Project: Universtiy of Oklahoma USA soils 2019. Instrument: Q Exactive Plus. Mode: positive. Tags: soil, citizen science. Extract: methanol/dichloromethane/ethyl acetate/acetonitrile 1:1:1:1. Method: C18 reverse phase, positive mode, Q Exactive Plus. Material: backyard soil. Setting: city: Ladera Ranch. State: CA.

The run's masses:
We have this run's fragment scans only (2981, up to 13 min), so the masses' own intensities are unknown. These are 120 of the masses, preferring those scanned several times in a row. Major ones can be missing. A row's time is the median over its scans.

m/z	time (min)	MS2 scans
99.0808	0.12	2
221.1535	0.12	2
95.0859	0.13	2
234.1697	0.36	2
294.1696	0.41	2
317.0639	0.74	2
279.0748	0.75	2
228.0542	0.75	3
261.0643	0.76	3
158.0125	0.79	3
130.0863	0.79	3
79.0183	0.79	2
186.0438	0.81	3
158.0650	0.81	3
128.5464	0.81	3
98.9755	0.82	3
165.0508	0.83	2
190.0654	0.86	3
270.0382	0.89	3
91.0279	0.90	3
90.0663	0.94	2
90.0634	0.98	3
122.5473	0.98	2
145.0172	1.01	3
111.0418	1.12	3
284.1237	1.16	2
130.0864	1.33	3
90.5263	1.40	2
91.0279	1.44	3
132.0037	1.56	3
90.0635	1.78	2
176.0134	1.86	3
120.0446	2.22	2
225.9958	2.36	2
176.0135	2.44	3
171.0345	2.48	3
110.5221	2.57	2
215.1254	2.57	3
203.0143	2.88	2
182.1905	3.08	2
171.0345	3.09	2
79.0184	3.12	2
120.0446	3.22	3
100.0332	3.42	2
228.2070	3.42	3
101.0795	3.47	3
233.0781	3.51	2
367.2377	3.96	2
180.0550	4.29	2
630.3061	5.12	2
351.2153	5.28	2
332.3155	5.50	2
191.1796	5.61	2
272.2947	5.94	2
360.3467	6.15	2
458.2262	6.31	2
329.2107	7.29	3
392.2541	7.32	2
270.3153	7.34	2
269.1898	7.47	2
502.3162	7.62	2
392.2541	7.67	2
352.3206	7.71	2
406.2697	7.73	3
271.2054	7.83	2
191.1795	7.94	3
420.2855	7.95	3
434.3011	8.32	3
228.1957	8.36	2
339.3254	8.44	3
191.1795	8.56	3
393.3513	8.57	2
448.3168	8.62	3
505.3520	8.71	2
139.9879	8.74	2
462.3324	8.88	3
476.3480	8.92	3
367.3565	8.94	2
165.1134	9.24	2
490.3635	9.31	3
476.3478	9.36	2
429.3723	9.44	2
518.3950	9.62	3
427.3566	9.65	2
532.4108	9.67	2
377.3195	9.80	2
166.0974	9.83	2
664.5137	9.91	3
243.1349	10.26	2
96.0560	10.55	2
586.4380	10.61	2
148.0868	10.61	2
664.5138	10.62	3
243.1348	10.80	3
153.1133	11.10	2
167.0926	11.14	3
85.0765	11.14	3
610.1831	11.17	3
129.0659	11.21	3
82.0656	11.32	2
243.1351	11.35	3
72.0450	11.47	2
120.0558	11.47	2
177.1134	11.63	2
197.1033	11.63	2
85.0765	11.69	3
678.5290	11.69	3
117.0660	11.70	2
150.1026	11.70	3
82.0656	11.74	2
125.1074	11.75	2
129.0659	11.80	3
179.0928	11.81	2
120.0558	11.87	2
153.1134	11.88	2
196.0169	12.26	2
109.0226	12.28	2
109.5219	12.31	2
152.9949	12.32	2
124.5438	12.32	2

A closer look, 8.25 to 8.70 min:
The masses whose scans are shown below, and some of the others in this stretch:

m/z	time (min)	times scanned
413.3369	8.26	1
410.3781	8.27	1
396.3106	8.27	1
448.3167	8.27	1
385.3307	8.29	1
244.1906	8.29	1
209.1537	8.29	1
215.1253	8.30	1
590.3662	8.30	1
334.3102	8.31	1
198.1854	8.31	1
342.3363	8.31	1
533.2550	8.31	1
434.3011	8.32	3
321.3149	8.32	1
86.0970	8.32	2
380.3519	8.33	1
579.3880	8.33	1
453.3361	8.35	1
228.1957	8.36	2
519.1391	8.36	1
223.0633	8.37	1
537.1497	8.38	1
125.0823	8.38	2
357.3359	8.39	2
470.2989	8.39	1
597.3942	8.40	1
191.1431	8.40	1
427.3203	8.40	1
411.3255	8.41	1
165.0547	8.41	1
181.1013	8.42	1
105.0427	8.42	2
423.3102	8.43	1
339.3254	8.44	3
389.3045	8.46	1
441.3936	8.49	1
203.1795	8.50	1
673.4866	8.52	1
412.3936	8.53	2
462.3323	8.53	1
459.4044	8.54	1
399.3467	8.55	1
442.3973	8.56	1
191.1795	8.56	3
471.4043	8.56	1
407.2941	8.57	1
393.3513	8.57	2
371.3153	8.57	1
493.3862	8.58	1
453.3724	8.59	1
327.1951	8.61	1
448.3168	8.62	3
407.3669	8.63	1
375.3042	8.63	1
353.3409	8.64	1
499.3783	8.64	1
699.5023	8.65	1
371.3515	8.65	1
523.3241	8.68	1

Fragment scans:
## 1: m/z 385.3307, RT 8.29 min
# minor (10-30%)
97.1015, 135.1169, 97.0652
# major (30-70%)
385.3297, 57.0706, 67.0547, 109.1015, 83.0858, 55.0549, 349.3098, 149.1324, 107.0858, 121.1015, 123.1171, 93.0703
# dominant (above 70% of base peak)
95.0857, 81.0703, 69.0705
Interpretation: Level 3: related to FA 22:1, with +CH2O2 (+46.0055 Da). Ion C23H45O4+, neutral C23H44O4. The formula is firmer than the structure.

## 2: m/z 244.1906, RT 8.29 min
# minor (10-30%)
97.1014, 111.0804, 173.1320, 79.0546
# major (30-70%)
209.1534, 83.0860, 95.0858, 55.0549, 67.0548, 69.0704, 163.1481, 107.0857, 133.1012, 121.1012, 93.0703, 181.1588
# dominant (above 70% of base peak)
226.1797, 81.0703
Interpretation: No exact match. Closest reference: Brassylic acid, O=C(O)CCCCCCCCCCCC(=O)O ([M+H]+ 245.1747), shifted by -0.9840 (+HN -O). Likely C13H25NO3, observed as [M+H]+. Probably O replaced by NH (such as acid to amide); the site is not known. Treat the relationship as a lead only.

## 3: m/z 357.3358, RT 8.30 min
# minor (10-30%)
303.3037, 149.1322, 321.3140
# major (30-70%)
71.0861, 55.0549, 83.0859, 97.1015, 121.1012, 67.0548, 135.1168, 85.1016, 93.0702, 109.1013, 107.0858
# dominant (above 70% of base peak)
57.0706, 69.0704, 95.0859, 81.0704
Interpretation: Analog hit: FA 22:1 | [M+H]+ | delta +18.0106 | +H2O. Ion formula C22H45O3+. Suggests water added: a hydrated form, or a less dehydrated ion of the same compound. The scaffold is a hypothesis.

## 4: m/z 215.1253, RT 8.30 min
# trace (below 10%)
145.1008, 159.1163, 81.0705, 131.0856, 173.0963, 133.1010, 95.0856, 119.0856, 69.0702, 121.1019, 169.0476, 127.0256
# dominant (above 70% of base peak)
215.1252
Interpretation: Formula: undetermined. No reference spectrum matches.

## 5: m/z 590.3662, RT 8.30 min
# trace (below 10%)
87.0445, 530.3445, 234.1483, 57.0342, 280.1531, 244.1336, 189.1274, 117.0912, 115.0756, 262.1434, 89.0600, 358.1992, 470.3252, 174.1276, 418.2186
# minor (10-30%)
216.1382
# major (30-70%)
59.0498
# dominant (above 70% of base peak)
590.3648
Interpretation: Precursor loses C2H4O2 to 530.3445. By mass alone: 117.0912 C6H13O2+, 115.0756 C6H11O2+, 89.0600 C4H9O2+, 87.0445 C4H7O2+, 59.0498 C3H7O+. Candidate ion formulas, none certain: C31H53NNaO8+ 0.10. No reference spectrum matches.

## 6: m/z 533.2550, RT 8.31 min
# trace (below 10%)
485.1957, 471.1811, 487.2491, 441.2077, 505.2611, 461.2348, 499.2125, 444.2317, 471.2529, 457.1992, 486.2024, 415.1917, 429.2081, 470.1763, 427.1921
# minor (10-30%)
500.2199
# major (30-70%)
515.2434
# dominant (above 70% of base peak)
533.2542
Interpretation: Ion C33H33N4O3+, likely [M+H]+ of C33H32N4O3; structure open. Class: Tetrapyrroles and derivatives.

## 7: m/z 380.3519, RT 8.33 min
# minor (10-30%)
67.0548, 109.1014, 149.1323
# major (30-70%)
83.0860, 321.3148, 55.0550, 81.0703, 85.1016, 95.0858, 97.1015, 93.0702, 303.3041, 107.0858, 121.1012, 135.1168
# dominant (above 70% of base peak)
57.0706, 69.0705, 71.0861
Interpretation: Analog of FA 22:1 amide; mass difference +42.0106, +C2H2O. That gives C24H45NO2 ([M+H]+). Probably an acetyl group added; the site is not known. The link is tentative.

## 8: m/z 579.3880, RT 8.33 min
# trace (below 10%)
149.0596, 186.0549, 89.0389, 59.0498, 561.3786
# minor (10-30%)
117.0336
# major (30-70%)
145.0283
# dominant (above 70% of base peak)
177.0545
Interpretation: Ion C33H55O8+, likely [M+H]+ of C33H54O8; structure open. Class: Cinnamic acids and derivatives.
Candidates for C33H54O8 [M+H]+, with the chance of each: COc1cc(C=CC(=O)OCCCCCCCCCCCCCCCCCCCC(=O)OCC(O)CO)ccc1O (in silico) (0.20); not listed (0.80)

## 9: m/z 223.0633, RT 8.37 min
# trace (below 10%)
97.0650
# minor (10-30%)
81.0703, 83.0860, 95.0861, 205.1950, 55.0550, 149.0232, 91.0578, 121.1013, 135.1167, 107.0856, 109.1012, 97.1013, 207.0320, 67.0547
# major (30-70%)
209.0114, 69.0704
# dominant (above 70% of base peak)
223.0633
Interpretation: By mass alone: 107.0856 C8H11+, 95.0861 C7H11+, 83.0860 C6H11+, 81.0703 C6H9+, 69.0704 C5H9+. Formula: undetermined. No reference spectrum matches.

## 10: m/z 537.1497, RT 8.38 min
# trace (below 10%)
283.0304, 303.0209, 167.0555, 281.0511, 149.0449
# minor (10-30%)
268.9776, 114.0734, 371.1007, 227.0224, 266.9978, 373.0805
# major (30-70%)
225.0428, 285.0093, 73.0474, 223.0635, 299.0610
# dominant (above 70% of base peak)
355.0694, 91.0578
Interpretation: Reads as siloxane background ion.

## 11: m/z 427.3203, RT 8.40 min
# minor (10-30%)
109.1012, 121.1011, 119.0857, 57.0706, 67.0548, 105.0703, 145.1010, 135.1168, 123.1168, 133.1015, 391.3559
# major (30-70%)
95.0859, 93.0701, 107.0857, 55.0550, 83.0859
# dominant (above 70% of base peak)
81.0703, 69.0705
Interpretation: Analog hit: enoxolone | CC1(C(=O)O)CCC2(C)CCC3(C)C(=CC(=O)C4C5(C)CCC(O)C(C)(C)C5CCC43C)C2C1 | [M+H-H2O]+ | delta -26.0157 | -C2H2. Ion formula C28H43O3+. The link is tentative.

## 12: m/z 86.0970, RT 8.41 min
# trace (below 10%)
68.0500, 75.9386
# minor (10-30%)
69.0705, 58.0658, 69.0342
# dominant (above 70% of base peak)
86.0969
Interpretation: Precursor loses NH3 to 69.0705, C2H4 to 58.0658. By mass alone: 69.0705 C5H9+, 58.0658 C3H8N+. Formula: undetermined. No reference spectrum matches.

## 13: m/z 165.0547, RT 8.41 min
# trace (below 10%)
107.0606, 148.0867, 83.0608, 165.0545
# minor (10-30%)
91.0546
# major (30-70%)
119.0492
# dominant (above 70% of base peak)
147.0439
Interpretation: Composition C9H9O3+; not identified further. Class: Cinnamic acids and derivatives.

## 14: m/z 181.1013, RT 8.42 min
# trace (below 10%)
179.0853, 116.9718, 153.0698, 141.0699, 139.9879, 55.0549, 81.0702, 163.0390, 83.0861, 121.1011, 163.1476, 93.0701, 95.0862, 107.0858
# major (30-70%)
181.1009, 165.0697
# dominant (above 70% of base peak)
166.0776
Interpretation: Composition C14H13+; not identified further.

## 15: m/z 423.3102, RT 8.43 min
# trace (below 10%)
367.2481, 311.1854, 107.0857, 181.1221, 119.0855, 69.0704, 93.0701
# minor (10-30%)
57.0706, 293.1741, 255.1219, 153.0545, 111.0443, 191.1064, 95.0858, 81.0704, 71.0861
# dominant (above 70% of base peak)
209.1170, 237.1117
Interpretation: Composition C25H43O5+; not identified further.

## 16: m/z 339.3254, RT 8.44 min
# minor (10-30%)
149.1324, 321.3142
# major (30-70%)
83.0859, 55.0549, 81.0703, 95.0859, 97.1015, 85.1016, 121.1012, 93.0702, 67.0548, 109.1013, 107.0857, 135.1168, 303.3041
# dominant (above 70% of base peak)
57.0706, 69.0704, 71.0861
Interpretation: Precursor loses H2O to 321.3142, 2 H2O to 303.3041. Ion C22H43O2+, likely [M+H-H2O]+ of C22H44O3; structure open. Class: Fatty Acyls.

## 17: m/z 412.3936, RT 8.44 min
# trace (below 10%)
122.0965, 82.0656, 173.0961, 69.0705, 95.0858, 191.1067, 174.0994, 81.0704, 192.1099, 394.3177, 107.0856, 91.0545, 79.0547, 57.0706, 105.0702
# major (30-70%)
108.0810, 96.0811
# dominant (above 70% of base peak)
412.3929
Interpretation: Ion C29H50N+, likely [M+H]+ of C29H49N; structure open. Class: Steroids and steroid derivatives.
Candidates for C29H49N [M+H]+, with the chance of each: CCC(CCC(C)C1CCC2C3CCC4=CC(=N)CCC4(C)C3CCC12C)C(C)C (in silico) (0.19); not listed (0.81)

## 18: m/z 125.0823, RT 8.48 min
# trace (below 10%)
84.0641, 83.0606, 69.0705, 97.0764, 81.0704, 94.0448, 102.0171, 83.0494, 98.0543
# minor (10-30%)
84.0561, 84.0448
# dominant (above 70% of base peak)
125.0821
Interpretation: By mass alone: 97.0764 C5H9N2+, 84.0448 C4H6NO+, 83.0606 C4H7N2+, 81.0704 C6H9+, 69.0705 C5H9+. Formula: undetermined. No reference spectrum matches.

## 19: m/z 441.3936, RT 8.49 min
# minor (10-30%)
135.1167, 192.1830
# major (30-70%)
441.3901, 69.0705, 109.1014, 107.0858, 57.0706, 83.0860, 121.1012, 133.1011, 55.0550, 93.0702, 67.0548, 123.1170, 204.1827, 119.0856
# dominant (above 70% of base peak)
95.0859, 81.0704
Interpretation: [M+H]+ of C27H52O4. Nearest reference: MG 24:1; the fit is partial. Double-bond position and branching are not determined. (monoacylglycerol)

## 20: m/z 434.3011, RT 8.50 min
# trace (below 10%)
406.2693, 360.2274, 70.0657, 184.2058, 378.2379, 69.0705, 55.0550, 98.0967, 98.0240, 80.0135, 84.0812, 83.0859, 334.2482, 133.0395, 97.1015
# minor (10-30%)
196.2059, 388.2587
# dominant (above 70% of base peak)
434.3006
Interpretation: Precursor loses C2H4 to 406.2693, C2H6O to 388.2587, C4H8 to 378.2379. Ion C24H40N3O4+, likely [M+H]+ of C24H39N3O4; structure open.

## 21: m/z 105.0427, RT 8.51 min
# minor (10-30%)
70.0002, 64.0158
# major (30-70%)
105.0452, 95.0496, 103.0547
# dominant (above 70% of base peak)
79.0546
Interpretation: Formula: undetermined. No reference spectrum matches.

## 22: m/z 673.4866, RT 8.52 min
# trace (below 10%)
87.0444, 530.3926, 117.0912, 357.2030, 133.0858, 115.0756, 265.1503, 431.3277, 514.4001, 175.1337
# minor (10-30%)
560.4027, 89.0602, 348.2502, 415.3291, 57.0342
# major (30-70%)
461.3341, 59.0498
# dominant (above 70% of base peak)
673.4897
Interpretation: By mass alone: 117.0912 C6H13O2+, 89.0602 C4H9O2+, 87.0444 C4H7O2+, 59.0498 C3H7O+, 57.0342 C3H5O+. Formula: undetermined. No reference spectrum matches.

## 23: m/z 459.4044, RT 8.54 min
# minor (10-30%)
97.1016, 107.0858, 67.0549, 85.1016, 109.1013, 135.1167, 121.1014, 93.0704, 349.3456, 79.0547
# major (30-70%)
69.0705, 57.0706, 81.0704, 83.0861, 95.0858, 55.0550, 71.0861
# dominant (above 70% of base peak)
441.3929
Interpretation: A weak lead: MG 24:0;O, C27H54O5, [M+H]+.

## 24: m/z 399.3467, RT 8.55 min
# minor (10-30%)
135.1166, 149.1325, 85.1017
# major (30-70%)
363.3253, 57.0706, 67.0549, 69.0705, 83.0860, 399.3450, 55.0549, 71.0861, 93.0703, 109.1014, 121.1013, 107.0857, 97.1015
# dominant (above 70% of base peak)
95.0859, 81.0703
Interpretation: Level 3: related to FA 18:1;O2, with +C6H12 (+84.0939 Da). That gives C24H46O4 ([M+H]+). Suggests C6H12 more (longer chain). The formula is firmer than the structure.

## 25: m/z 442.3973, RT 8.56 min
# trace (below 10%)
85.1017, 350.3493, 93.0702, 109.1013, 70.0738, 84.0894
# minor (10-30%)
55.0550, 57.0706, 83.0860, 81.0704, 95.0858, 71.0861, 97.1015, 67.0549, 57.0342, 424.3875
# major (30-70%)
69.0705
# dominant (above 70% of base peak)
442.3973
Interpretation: Precursor loses H2O to 424.3875. A weak lead: MG 24:1, C27H52O4, [M+H]+. What was isolated is the M+1 isotope of that ion.

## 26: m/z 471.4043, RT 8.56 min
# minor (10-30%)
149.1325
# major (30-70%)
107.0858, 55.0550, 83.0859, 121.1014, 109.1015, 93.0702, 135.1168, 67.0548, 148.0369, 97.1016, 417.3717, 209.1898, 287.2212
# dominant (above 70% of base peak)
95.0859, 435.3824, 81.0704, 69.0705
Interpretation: Best formula C28H54O5 as [M+H]+; not identified further.

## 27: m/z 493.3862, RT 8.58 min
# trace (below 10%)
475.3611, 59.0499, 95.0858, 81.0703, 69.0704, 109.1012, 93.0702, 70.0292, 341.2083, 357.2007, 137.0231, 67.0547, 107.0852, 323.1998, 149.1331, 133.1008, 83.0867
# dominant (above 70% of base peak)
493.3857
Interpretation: Comes out with scan 26, and the two masses fit one molecule, C28H54O5, as [M+H]+ there and [M+Na]+ here. Without that clue: By mass alone: 109.1012 C8H13+, 95.0858 C7H11+, 81.0703 C6H9+, 69.0704 C5H9+, 59.0499 C3H7O+. Formula: undetermined. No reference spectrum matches.

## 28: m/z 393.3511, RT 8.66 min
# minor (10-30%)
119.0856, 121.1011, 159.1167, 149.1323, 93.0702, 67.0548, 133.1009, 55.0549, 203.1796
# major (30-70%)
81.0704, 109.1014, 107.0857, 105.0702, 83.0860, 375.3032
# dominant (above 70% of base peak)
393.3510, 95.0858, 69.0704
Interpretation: Best ion formula, uncertain: C29H45+.

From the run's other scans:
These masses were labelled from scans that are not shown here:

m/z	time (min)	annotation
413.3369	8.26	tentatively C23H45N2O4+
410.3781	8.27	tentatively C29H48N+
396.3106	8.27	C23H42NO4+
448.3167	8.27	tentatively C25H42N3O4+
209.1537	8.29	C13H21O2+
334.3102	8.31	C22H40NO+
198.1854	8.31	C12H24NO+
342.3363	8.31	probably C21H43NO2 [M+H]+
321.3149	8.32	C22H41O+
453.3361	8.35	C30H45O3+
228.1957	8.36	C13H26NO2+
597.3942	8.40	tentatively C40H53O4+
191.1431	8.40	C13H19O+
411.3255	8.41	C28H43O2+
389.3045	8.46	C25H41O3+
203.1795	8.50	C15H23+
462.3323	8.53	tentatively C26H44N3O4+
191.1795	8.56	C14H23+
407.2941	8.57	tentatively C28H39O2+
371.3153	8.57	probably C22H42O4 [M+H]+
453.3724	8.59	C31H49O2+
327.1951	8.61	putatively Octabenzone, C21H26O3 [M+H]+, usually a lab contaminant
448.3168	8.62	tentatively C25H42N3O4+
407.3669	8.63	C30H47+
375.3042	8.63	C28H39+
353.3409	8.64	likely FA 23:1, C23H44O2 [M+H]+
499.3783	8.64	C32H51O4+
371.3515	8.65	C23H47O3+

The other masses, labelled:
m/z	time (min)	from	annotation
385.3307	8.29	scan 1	C23H45O4+
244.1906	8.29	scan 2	probably C13H25NO3 [M+H]+
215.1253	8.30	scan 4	not assigned
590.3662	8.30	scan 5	not assigned
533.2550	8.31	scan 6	probably C33H32N4O3 [M+H]+
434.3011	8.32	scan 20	probably C24H39N3O4 [M+H]+
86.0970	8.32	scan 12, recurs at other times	not assigned (perhaps background, or a peak's tail)
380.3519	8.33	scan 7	probably C24H45NO2 [M+H]+
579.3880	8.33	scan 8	probably C33H54O8 [M+H]+
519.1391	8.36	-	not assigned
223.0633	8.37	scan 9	not assigned
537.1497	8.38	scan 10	probably a siloxane background ion
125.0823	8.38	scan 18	not assigned
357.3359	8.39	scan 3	C22H45O3+
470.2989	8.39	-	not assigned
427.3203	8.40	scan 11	C28H43O3+
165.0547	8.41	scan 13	C9H9O3+
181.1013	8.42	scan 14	C14H13+
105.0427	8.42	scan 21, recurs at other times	not assigned (perhaps background, or a peak's tail)
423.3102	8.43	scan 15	C25H43O5+
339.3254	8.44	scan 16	probably C22H44O3 [M+H-H2O]+
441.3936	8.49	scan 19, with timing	tentatively MG 24:1 or an isomer, C27H52O4 [M+H]+, though it may just be [M+H-H2O]+ of the molecule that gives 459.4044 (tentatively MG 24:0;O)
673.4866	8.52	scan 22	not assigned
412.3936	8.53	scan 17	probably C29H49N [M+H]+
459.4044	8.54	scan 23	tentatively MG 24:0;O, C27H54O5 [M+H]+
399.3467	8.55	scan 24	probably C24H46O4 [M+H]+
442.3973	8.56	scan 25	perhaps an isotope peak of C27H53O4+
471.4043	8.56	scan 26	probably C28H54O5 [M+H]+
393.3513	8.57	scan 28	tentatively C29H45+
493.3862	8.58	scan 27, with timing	probably [M+Na]+ of the molecule that gives 471.4043 (C28H54O5)
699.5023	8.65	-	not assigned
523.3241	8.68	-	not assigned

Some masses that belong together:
- At 8.56 min, 2 masses probably come from one molecule, C28H54O5: 471.4043 [M+H]+ and 493.3862 [M+Na]+.